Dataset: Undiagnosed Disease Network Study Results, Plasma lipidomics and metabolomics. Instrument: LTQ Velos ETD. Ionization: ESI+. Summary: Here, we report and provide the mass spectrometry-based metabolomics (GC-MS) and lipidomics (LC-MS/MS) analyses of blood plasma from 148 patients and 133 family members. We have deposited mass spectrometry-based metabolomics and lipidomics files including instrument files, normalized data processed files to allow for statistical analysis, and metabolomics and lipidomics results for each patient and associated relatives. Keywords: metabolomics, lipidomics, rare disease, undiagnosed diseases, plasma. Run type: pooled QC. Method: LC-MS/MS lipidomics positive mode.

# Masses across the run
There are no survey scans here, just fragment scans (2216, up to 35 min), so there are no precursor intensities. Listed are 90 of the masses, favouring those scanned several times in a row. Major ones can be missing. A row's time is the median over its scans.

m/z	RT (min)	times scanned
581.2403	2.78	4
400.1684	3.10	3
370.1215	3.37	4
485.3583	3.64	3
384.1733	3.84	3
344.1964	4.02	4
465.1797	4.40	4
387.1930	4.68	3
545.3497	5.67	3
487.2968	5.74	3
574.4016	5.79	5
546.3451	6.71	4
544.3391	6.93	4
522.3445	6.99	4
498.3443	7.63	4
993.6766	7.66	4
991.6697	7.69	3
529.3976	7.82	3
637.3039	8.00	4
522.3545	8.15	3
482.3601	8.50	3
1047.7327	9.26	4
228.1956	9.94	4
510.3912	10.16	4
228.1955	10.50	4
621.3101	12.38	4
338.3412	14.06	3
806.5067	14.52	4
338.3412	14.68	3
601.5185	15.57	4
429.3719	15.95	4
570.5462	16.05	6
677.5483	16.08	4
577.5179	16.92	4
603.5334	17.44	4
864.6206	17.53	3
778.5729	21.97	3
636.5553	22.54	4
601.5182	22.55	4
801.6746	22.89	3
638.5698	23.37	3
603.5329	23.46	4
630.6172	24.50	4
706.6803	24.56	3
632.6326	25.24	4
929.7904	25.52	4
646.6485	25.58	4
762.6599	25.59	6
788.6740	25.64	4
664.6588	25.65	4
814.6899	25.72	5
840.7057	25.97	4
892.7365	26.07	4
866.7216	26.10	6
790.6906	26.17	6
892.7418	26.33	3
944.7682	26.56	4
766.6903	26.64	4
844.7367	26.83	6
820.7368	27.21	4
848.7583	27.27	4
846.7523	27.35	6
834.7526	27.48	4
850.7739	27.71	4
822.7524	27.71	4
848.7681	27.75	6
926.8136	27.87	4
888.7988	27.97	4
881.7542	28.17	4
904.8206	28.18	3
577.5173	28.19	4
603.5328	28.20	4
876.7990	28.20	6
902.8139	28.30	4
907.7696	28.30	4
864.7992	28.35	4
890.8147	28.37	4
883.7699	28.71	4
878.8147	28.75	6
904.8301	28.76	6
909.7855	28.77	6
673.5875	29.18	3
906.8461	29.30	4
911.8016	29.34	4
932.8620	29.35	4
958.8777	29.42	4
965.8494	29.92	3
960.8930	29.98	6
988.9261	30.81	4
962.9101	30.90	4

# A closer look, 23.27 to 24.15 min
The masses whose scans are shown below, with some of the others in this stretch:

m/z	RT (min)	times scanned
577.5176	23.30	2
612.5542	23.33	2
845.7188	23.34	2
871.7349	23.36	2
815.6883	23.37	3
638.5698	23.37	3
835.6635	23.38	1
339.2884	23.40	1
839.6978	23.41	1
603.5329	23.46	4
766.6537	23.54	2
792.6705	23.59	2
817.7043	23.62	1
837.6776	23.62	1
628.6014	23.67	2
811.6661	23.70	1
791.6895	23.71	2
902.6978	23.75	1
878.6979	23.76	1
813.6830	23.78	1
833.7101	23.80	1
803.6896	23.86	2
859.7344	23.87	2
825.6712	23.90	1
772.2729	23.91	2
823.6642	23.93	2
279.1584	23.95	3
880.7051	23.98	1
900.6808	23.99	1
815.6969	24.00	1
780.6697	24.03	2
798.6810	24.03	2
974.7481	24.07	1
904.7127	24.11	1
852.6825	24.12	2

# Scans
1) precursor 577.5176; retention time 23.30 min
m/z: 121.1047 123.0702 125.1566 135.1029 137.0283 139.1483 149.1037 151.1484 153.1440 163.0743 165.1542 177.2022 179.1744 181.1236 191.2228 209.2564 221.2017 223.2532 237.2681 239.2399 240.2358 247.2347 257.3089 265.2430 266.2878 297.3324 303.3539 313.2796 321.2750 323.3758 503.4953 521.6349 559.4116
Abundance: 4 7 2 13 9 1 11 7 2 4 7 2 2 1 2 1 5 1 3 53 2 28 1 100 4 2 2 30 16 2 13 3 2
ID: Tentative composition C37H69O4+. Some main peaks are unassigned, so the spectrum may be mixed.

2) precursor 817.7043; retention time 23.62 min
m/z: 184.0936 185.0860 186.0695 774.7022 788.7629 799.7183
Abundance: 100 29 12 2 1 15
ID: Tentative composition C47H96N2O6P+. What was isolated is the M+2 isotope of that ion.

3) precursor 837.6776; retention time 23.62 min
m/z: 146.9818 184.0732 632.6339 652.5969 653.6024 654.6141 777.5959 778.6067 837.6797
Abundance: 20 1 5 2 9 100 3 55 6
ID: Probably SM 42:1;O2, C47H95N2O6P, as [M+Na]+.
Peaks:
- 146.9818 = C2H5NaO4P+
- 632.6339 = C42H82NO2+
- 654.6141 = C42H81NNaO2+ loss of C5H14NO4P
- 778.6067 = C44H86NNaO6P+ loss of C3H9N
- 837.6797 = C47H95N2NaO6P+ precursor

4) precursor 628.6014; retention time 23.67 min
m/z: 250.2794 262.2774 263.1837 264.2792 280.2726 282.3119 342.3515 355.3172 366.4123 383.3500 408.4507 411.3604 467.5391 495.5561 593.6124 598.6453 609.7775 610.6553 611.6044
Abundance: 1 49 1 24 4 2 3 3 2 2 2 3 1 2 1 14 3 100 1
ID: The ion is C42H78NO2+. This scan alone may not settle the call. Some main peaks are unassigned, so the spectrum may be mixed.

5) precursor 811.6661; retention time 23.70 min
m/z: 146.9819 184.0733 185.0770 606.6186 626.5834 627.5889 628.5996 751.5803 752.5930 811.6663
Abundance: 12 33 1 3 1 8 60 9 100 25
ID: Probably SM 40:0;O2, C45H93N2O6P, as [M+Na]+.
Peaks:
- 146.9819 = C2H5NaO4P+
- 628.5996 = C40H79NNaO2+ loss of C5H14NO4P
- 752.5930 = C42H84NNaO6P+ loss of C3H9N
- 811.6663 = C45H93N2NaO6P+ precursor

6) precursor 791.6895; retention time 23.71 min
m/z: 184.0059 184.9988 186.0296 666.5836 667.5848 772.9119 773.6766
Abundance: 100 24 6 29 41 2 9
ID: Tentative composition C45H94N2O6P+. What was isolated is the M+2 isotope of that ion.

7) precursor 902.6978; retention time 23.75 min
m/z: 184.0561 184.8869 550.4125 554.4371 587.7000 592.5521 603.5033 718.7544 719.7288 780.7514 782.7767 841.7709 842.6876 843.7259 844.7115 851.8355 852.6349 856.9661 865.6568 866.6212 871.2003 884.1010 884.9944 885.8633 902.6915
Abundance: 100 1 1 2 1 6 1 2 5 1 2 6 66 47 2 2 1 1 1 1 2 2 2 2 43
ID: Tentative composition C54H97NO7P+. This scan alone may not settle the call.

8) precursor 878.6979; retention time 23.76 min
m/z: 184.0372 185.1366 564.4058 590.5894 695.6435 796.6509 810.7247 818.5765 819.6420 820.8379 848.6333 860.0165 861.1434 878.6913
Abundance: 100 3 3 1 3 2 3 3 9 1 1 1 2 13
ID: Likely formula C52H96NO7P ([M+H]+, ion C52H97NO7P+). Class: Glycerophospholipids. This scan alone may not settle the call.
Peaks:
- 184.0372 = C4H11NO5P+
- 878.6913 = C52H97NO7P+ precursor

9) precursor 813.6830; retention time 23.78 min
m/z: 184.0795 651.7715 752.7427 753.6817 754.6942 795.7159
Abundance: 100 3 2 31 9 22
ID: Tentative composition C47H94N2O6P+. Some main peaks are unassigned, so the spectrum may be mixed.

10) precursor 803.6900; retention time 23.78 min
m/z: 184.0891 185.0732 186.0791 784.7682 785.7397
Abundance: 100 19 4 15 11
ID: A weak lead: SM 41:1;O2, C46H93N2O6P, [M+H]+. What was isolated is the M+2 isotope of that ion.

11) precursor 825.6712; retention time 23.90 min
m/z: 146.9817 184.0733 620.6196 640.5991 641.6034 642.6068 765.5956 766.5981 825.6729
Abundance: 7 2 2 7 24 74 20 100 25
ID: Tentative composition C46H93N2NaO6P+. What was isolated is the M+2 isotope of that ion.

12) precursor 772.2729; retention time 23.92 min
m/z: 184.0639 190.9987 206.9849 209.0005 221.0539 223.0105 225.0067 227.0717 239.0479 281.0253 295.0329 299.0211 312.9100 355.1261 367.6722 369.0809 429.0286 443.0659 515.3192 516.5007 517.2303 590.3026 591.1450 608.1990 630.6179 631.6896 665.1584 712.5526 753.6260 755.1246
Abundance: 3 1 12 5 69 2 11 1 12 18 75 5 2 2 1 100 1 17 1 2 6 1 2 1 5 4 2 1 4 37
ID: Reads as siloxane background ion. This scan alone may not settle the call.

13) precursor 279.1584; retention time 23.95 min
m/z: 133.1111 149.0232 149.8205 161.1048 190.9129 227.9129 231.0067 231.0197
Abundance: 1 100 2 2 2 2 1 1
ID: Likely formula C16H22O4 ([M+H]+, ion C16H23O4+). Class: Benzene and substituted derivatives.
Peaks:
- 149.0232 = C8H5O3+ loss of C8H18O
Structure candidates for C16H22O4 [M+H]+, most likely first:
- 29% Dibutyl phthalate, CCCCOC(=O)c1ccccc1C(=O)OCCCC
- 8% Diisobutyl phthalate, CC(C)COC(=O)c1ccccc1C(=O)OCC(C)C
- 6% Octyl hydrogen phthalate, CCCCCCCCOC(=O)c1ccccc1C(=O)O
- 57% other

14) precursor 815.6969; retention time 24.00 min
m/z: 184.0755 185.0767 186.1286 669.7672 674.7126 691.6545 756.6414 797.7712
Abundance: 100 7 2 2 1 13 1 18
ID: Likely formula C47H95N2O6P ([M+H]+, ion C47H96N2O6P+). This scan alone may not settle the call.
Peaks:
- 184.0755 = C12H10NO+

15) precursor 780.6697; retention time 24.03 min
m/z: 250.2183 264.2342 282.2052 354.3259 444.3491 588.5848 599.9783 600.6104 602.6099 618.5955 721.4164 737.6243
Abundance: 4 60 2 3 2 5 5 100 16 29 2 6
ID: The ion is C47H90NO7+. This scan alone may not settle the call.

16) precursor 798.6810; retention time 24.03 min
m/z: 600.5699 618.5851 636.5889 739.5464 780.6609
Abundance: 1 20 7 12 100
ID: Tentative composition C47H92NO8+.

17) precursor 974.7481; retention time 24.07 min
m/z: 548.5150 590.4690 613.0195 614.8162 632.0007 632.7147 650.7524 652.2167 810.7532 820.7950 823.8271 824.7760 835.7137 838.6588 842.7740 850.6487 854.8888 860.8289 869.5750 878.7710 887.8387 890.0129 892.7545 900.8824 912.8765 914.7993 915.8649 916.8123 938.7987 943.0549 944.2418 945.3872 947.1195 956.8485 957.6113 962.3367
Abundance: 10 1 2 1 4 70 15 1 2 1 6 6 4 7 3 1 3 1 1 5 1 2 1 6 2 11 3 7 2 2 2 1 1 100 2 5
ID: Tentative composition C54H104NO13+. This scan alone may not settle the call.

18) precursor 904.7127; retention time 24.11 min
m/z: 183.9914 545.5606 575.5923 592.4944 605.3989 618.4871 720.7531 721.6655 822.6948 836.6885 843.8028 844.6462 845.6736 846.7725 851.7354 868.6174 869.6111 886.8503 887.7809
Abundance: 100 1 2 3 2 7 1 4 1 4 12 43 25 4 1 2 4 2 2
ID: Tentative composition C54H99NO7P+. This scan alone may not settle the call.
Peaks:
- 183.9914 = C7H5O4P+•
- 618.4871 = C34H69NO6P+

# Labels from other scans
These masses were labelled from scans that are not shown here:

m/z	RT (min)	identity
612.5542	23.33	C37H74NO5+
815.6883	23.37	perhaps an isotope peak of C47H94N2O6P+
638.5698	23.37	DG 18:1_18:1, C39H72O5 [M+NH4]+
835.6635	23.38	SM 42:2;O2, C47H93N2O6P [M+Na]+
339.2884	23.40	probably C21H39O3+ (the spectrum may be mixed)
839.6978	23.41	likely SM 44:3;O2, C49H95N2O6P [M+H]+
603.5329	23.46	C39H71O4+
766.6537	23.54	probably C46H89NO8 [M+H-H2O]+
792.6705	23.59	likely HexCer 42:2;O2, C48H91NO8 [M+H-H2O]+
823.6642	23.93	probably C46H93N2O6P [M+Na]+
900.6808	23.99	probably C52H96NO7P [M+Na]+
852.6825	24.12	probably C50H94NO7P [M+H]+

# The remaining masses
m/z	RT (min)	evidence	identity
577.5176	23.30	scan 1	tentatively C37H69O4+ (the spectrum may be mixed)
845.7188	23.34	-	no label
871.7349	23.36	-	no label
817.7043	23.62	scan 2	perhaps an isotope peak of C47H96N2O6P+
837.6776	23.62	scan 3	likely SM 42:1;O2, C47H95N2O6P [M+Na]+
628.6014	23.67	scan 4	probably C42H78NO2+ (the spectrum may be mixed)
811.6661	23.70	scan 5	likely SM 40:0;O2, C45H93N2O6P [M+Na]+
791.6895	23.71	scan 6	perhaps an isotope peak of C45H94N2O6P+
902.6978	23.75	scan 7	tentatively C54H97NO7P+
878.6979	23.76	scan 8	probably C52H96NO7P [M+H]+
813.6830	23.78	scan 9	tentatively C47H94N2O6P+ (the spectrum may be mixed)
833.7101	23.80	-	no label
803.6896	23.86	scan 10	perhaps an isotope peak of C46H94N2O6P+
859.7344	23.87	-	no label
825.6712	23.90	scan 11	perhaps an isotope peak of C46H93N2NaO6P+
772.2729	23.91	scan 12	probably a siloxane background ion
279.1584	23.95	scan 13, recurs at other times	probably C16H22O4 [M+H]+ (perhaps background, or a peak's tail)
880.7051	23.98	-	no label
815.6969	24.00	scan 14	probably C47H95N2O6P [M+H]+
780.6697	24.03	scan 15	probably C47H90NO7+
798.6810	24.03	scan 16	tentatively C47H92NO8+
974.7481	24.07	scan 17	tentatively C54H104NO13+
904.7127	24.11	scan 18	tentatively C54H99NO7P+